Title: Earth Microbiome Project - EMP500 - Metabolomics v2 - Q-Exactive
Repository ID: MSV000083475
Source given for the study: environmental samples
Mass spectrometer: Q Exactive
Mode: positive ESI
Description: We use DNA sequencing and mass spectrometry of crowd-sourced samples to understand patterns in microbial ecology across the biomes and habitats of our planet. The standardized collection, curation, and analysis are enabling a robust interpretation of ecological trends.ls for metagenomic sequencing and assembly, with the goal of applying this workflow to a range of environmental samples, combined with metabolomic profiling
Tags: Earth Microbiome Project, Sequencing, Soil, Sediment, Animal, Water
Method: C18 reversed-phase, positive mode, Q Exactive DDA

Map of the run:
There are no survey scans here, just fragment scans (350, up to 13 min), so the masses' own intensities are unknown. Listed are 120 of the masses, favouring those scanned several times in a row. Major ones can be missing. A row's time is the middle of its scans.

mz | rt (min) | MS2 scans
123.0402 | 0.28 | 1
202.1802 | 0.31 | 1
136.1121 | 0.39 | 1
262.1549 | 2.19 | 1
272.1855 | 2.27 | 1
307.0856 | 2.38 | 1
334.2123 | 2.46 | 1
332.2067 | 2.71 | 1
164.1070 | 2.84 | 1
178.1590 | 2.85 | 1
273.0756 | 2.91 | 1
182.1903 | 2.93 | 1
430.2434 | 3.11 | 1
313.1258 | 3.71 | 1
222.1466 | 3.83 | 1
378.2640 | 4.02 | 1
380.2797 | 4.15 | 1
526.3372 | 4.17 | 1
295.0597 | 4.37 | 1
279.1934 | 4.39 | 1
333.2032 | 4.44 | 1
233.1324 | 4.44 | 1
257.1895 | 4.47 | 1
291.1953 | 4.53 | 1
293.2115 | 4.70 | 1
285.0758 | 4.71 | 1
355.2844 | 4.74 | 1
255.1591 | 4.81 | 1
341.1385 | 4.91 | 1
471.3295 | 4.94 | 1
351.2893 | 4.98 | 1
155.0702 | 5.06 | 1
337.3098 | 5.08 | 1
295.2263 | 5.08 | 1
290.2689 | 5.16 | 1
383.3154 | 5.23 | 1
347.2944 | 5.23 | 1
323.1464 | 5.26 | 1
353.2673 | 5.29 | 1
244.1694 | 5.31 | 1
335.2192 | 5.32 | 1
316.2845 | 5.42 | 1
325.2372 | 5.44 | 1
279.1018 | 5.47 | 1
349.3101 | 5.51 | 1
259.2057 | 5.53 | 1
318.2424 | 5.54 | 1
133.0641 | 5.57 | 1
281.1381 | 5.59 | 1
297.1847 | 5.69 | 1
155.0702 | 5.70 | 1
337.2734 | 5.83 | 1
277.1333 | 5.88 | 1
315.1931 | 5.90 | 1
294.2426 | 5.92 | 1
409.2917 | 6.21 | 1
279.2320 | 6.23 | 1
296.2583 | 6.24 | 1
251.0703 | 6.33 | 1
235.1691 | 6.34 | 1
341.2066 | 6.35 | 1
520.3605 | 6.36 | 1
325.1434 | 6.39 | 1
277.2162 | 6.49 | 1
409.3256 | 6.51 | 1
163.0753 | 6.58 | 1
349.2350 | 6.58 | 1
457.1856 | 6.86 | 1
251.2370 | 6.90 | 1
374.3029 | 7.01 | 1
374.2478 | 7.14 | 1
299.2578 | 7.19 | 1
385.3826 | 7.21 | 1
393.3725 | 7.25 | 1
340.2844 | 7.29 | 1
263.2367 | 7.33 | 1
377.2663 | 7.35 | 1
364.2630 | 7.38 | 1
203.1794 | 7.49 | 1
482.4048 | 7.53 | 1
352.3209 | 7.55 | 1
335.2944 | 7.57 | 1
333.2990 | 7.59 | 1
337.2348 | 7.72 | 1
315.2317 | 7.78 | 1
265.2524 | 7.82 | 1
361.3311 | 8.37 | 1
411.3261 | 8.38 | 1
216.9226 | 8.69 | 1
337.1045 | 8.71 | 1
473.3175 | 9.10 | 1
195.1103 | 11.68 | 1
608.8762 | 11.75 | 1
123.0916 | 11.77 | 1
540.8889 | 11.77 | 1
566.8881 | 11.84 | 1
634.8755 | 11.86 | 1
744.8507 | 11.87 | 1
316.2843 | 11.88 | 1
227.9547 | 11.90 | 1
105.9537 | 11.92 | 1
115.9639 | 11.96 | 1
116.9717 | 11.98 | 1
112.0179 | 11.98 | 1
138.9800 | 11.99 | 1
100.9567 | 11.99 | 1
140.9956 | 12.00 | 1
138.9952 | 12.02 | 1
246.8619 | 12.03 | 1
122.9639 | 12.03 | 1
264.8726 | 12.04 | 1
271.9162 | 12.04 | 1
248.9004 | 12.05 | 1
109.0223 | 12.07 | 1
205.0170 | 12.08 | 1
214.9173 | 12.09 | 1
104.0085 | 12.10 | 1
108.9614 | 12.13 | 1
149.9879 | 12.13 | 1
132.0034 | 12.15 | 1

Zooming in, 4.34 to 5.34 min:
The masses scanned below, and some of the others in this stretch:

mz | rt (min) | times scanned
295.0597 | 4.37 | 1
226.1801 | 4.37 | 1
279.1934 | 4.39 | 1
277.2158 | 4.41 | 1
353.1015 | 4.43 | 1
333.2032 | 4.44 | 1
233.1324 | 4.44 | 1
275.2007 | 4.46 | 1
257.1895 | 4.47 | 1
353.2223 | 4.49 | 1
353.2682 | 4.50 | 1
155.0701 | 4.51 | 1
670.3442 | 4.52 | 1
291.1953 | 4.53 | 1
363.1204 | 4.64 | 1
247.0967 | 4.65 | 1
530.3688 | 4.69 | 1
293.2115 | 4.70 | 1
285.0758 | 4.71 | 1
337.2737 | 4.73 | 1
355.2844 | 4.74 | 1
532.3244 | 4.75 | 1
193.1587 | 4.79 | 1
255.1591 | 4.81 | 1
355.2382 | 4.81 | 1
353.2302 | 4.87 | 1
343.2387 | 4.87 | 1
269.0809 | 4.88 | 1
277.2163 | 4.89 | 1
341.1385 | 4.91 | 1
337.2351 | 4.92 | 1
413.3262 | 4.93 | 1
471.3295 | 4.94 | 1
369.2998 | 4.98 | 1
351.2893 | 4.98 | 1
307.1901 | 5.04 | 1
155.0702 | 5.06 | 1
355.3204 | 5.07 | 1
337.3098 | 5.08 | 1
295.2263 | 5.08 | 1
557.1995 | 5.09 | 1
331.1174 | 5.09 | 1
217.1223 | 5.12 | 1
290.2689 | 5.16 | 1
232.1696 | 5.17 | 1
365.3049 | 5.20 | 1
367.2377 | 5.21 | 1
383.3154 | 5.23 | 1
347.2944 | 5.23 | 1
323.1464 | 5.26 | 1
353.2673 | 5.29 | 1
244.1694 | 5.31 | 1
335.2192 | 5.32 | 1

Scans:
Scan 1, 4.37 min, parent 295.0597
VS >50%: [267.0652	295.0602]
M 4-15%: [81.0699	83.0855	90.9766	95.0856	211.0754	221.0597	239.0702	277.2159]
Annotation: Assigned ions: 267.0652 C16H11O4+, 239.0702 C15H11O3+. Best ion formula, uncertain: C17H11O5+.

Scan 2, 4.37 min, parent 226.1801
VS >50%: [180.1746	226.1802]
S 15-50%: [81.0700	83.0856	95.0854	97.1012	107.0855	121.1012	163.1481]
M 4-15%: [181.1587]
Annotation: Fragment formulas: 180.1746 C12H22N+, 163.1481 C12H19+, 107.0855 C8H11+, 95.0854 C7H11+, 83.0856 C6H11+, 81.0700 C6H9+. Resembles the [M+H-H2O]+ spectrum of FA 13:1;O2 (m/z 227.1642); the precursor differs by +HN -O. (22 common, 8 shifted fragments) That gives C13H24NO2+. Likely change: O replaced by NH (such as acid to amide). Treat the relationship as a lead only.

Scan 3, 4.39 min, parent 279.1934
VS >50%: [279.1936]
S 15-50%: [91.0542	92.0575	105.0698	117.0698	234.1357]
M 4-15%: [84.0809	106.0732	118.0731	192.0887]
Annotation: The ion is C20H24N+. The selected precursor is its M+1 isotope peak.

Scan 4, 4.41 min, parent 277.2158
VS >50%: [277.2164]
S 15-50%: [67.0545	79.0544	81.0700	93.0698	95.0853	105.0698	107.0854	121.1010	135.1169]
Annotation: Fragment formulas: 135.1169 C10H15+, 107.0854 C8H11+, 93.0698 C7H9+, 81.0700 C6H9+. The ion is C18H29O2+.

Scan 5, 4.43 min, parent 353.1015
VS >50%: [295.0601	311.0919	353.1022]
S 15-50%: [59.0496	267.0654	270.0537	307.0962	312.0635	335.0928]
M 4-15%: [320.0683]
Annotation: Assigned product ions: 311.0919 C18H15O5+, 295.0601 C17H11O5+, 59.0496 C3H7O+. The ion is C20H17O6+.

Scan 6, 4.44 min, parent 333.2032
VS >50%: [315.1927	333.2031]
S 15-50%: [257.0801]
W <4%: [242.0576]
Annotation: Best ion formula, uncertain: C18H30NaO4+. This ion alone may not settle the call.

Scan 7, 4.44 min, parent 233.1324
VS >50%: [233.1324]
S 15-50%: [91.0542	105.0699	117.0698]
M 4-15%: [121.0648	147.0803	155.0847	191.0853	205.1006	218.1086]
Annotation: Assigned ions: 117.0698 C9H9+, 105.0699 C8H9+, 91.0542 C7H7+. The ion is C18H17+.

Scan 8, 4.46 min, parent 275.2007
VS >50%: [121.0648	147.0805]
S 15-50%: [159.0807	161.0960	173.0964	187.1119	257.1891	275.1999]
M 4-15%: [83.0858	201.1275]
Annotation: Fragment formulas: 147.0805 C10H11O+, 121.0648 C8H9O+. C18H27O2+; most likely C18H26O2 as [M+H]+. No structure assigned. Likely class: Prenol lipids.
Structure candidates for C18H26O2 [M+H]+, most likely first: COc1ccc2c(c1)C1(C)CCCC(C)(CO)C1CC2 (22%) | 13-Methyl-8,11,13-podocarpatriene-3,12-diol, Cc1cc2c(cc1O)C1(C)CCC(O)C(C)(C)C1CC2 (18%) | COc1ccc2c(c1)C1(C)CCC(O)C(C)(C)C1CC2 (9%) | COc1ccc2c(c1)C1(CO)CCCC(C)(C)C1CC2 (8%) | COc1ccc2c(c1)CCC1C2(C)CCC(O)C1(C)C (in silico) (3%) | other (40%)

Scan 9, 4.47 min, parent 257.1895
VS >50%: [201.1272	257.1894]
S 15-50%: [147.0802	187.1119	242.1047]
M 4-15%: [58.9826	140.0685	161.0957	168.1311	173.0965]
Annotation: Elutes with scan 8, and together they fit one molecule, C18H26O2, as [M+H]+ there and [M+H-H2O]+ here. So this ion is probably C18H25O+.

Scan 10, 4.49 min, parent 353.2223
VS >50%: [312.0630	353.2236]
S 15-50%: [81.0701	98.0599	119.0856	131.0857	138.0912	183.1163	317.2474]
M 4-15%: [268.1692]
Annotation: The ion is C22H29N2O2+. This scan alone may not settle the call.

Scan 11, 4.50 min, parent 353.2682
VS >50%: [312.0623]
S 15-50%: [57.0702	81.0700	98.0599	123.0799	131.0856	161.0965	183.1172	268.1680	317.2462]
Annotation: Assigned product ions: 161.0965 C11H13O+, 131.0856 C10H11+, 81.0700 C6H9+. Best ion formula, uncertain: C21H37O4+.

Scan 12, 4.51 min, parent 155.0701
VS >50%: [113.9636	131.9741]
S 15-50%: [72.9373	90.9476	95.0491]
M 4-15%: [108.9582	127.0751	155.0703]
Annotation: Assigned ions: 127.0751 C7H11O2+, 95.0491 C6H7O+. The ion is C8H11O3+. Much of the strong signal is not assigned to this ion.

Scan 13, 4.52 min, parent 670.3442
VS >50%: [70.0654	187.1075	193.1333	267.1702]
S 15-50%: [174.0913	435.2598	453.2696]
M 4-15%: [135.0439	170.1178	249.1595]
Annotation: Assigned ions: 453.2696 C22H37N4O6+, 267.1702 C14H23N2O3+, 193.1333 C11H17N2O+, 187.1075 C8H15N2O3+, 174.0913 C11H12NO+, 70.0654 C4H8N+. Best ion formula, uncertain: C34H48N5O9+.

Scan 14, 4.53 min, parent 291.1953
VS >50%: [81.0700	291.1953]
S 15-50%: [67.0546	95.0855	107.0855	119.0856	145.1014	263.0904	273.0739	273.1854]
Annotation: Peaks explained: 273.1854 C18H25O2+, 145.1014 C11H13+, 119.0856 C9H11+, 107.0855 C8H11+, 95.0855 C7H11+, 81.0700 C6H9+. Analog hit: FA 18:2;O3 | [M+H-2H2O]+ | delta -2.0157 | -H2. 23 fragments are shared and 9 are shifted. That gives C18H27O3+. Treat the relationship as a lead only.

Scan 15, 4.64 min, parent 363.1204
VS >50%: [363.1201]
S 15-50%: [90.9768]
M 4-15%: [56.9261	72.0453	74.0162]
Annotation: The ion is C20H20NaO5+. This ion alone may not settle the call.

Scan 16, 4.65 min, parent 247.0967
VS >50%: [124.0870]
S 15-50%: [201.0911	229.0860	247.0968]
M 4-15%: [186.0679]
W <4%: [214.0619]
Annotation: Assigned ions: 229.0860 C14H13O3+, 201.0911 C13H13O2+. C14H15O4+; most likely C14H14O4 as [M+H]+. No structure assigned.

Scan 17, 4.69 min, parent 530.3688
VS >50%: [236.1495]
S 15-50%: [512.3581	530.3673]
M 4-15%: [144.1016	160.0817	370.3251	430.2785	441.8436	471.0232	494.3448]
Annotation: Assigned ions: 512.3581 C28H50NO7+, 236.1495 C10H22NO5+. A weak lead: LDGTS 18:2;O2, C28H51NO8, [M+H]+.

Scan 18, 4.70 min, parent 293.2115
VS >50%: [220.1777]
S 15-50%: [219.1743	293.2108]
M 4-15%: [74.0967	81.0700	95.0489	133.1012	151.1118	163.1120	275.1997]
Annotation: The ion is C18H29O3+. Much of the strong signal is not assigned to this ion.

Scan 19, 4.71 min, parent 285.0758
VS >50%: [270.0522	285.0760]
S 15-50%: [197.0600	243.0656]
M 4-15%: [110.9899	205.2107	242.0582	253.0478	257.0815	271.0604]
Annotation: C16H13O5+; most likely C16H12O5 as [M+H]+. No structure assigned.

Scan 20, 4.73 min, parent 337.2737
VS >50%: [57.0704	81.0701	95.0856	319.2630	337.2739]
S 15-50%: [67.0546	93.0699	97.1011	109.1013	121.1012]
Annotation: Assigned ions: 319.2630 C21H35O2+, 81.0701 C6H9+, 57.0704 C4H9+. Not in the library, but it fragments like FA 18:3;O offset by +42.0470 = +C3H6. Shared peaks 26, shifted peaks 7. Ion C21H37O3+, neutral C21H36O3. Reads as C3H6 more (longer chain). The scaffold is a hypothesis.

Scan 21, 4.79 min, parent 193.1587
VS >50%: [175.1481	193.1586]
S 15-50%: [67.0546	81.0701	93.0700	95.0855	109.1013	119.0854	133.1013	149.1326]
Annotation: Assigned ions: 175.1481 C13H19+, 133.1013 C10H13+, 119.0854 C9H11+, 95.0855 C7H11+. The ion is C13H21O+.

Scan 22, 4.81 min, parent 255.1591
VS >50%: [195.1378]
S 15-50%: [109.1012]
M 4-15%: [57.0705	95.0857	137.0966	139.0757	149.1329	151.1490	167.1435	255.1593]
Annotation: Fragments: 195.1378 C12H19O2+, 167.1435 C11H19O+, 151.1490 C11H19+, 149.1329 C11H17+, 139.0757 C8H11O2+, 109.1012 C8H13+. C14H23O4+; most likely C14H22O4 as [M+H]+. No structure assigned.

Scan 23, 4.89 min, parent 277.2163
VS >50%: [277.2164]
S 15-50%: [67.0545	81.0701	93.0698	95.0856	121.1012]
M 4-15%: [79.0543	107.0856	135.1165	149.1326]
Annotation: Peaks explained: 121.1012 C9H13+, 107.0856 C8H11+, 95.0856 C7H11+, 93.0698 C7H9+, 81.0701 C6H9+, 67.0545 C5H7+. The ion is C18H29O2+.

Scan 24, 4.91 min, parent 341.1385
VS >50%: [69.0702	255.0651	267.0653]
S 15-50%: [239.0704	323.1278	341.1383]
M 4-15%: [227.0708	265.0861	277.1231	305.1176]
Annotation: Assigned product ions: 267.0653 C16H11O4+, 255.0651 C15H11O4+, 69.0702 C5H9+. The ion is C20H21O5+.

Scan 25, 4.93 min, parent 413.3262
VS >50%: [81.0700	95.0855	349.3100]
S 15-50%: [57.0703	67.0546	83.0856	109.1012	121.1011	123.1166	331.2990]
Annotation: Assigned ions: 349.3100 C23H41O2+, 95.0855 C7H11+, 81.0700 C6H9+. C24H45O5+; most likely C24H44O5 as [M+H]+. No structure assigned.

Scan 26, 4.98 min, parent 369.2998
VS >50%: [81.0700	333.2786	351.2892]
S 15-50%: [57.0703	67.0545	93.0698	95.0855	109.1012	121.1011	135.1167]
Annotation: Assigned product ions: 351.2892 C22H39O3+, 333.2786 C22H37O2+, 95.0855 C7H11+, 81.0700 C6H9+. The ion is C22H41O4+.

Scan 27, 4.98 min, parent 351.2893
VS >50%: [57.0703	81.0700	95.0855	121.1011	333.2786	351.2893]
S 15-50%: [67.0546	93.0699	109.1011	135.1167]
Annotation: Assigned ions: 333.2786 C22H37O2+, 95.0855 C7H11+, 81.0700 C6H9+. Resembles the [M+H-H2O]+ spectrum of 8-hydroxy-8-(3-octyloxiran-2-yl)octanoic acid (CCCCCCCCC1OC1C(O)CCCCCCC(=O)O, m/z 297.2424); the precursor differs by +C4H6. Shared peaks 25, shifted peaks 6. That gives C22H39O3+. The formula is firmer than the structure.

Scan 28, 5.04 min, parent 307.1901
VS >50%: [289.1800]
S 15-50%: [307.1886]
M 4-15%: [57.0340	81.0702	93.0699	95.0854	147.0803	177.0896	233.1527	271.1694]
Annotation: The ion is C18H27O4+.

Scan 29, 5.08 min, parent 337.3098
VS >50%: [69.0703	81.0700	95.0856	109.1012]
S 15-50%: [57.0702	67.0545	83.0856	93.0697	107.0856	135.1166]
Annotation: Fragment formulas: 109.1012 C8H13+, 95.0856 C7H11+, 83.0856 C6H11+, 81.0700 C6H9+, 69.0703 C5H9+, 57.0702 C4H9+. The ion is C22H41O2+.

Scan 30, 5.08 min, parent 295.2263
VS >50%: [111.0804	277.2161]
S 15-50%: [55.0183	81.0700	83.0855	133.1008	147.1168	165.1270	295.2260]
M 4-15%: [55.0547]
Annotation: Assigned product ions: 277.2161 C18H29O2+, 133.1008 C10H13+, 111.0804 C7H11O+, 55.0183 C3H3O+. The ion is C18H31O3+.

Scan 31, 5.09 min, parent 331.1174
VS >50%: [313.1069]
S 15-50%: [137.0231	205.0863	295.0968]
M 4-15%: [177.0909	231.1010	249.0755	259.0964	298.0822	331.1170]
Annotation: Assigned ions: 313.1069 C18H17O5+, 295.0968 C18H15O4+, 249.0755 C13H13O5+, 205.0863 C12H13O3+, 177.0909 C11H13O2+, 137.0231 C7H5O3+. C18H19O6+; most likely C18H18O6 as [M+H]+. No structure assigned.

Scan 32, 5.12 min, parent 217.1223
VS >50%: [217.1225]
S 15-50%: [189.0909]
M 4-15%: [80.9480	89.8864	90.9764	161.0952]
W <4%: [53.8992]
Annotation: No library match. Candidate ion formulas, none certain: C14H17O2+, score 0.24. Mass differences fit C2H4 to 189.0909.

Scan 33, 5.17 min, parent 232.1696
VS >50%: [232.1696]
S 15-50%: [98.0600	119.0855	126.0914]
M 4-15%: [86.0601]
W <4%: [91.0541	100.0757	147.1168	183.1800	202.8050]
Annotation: The ion is C15H22NO+.

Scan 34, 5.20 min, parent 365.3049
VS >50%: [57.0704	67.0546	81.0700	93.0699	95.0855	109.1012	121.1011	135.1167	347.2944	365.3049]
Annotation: Fragments: 347.2944 C23H39O2+, 95.0855 C7H11+, 81.0700 C6H9+, 57.0704 C4H9+. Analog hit: FA 18:2;O | [M+H]+ | delta +68.0626 | +C5H8. (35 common, 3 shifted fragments) Formula C23H40O3, [M+H]+. The formula is firmer than the structure.

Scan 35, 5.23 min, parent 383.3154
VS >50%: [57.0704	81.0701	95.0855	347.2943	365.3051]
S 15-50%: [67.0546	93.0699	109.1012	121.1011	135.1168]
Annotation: Assigned product ions: 365.3051 C23H41O3+, 347.2943 C23H39O2+, 121.1011 C9H13+, 95.0855 C7H11+, 81.0701 C6H9+, 57.0704 C4H9+. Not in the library, but it fragments like FA 22:1 offset by +43.9898 = +CO2. (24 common, 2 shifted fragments) Ion C23H43O4+, neutral C23H42O4. The formula is firmer than the structure.

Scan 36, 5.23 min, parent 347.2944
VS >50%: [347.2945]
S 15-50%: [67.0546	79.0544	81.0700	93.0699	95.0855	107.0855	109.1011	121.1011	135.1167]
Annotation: Comes out with scan 34, and the two masses fit one molecule, C23H40O3, as [M+H]+ there and [M+H-H2O]+ here. So this ion is probably C23H39O2+.

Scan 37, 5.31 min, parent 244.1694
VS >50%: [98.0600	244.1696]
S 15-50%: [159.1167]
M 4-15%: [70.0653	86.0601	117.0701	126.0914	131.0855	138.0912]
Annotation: Fragment formulas: 159.1167 C12H15+, 138.0912 C8H12NO+, 131.0855 C10H11+, 126.0914 C7H12NO+, 98.0600 C5H8NO+, 70.0653 C4H8N+. Best ion formula, uncertain: C16H22NO+.

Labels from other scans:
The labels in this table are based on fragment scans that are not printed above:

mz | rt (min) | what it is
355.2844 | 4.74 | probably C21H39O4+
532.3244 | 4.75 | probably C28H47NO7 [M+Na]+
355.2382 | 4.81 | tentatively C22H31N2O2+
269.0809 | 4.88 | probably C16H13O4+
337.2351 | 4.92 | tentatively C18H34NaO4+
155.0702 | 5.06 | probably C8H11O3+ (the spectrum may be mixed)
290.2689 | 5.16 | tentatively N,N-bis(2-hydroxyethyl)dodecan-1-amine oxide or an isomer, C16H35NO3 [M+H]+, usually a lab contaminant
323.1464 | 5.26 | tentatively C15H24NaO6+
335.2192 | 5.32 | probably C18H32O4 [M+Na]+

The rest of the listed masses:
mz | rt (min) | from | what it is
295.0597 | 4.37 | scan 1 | tentatively C17H11O5+
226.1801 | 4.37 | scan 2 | C13H24NO2+
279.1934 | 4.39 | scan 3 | perhaps an isotope peak of C20H24N+
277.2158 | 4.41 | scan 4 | C18H29O2+
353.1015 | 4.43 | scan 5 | C20H17O6+
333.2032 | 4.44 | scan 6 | tentatively C18H30NaO4+
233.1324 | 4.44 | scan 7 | C18H17+
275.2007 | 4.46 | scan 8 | probably C18H26O2 [M+H]+
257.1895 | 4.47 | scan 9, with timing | probably [M+H-H2O]+ of the molecule that gives 275.2007 (C18H26O2)
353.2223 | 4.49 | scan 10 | probably C22H29N2O2+
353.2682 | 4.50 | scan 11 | tentatively C21H37O4+
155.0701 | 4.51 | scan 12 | probably C8H11O3+ (the spectrum may be mixed)
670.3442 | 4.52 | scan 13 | tentatively C34H48N5O9+
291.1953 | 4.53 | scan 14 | C18H27O3+
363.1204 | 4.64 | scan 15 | probably C20H20NaO5+
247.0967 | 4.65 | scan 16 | probably C14H14O4 [M+H]+
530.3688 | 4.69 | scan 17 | tentatively LDGTS 18:2;O2, C28H51NO8 [M+H]+
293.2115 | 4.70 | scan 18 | probably C18H29O3+ (the spectrum may be mixed)
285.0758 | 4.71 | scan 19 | probably C16H12O5 [M+H]+
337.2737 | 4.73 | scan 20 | C21H37O3+
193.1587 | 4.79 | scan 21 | C13H21O+
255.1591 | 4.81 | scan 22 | probably C14H22O4 [M+H]+
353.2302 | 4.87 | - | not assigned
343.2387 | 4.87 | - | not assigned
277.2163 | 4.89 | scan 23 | C18H29O2+
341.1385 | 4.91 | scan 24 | C20H21O5+
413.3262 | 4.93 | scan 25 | probably C24H44O5 [M+H]+
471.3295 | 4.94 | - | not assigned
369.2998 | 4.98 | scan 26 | C22H41O4+
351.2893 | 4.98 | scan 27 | C22H39O3+
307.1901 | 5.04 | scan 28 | C18H27O4+
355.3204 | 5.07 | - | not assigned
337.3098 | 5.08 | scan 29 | C22H41O2+
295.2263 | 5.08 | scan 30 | C18H31O3+
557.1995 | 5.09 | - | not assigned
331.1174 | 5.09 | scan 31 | probably C18H18O6 [M+H]+
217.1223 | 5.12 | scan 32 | not assigned
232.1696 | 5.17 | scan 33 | C15H22NO+
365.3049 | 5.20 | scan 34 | probably C23H40O3 [M+H]+
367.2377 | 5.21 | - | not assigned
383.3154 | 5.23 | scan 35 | C23H43O4+
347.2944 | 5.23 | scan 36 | C23H39O2+
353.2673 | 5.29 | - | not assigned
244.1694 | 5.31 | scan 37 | tentatively C16H22NO+

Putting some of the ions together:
- At 4.46 min, 2 masses probably come from one molecule, C18H26O2: 275.2007 [M+H]+ and 257.1895 [M+H-H2O]+.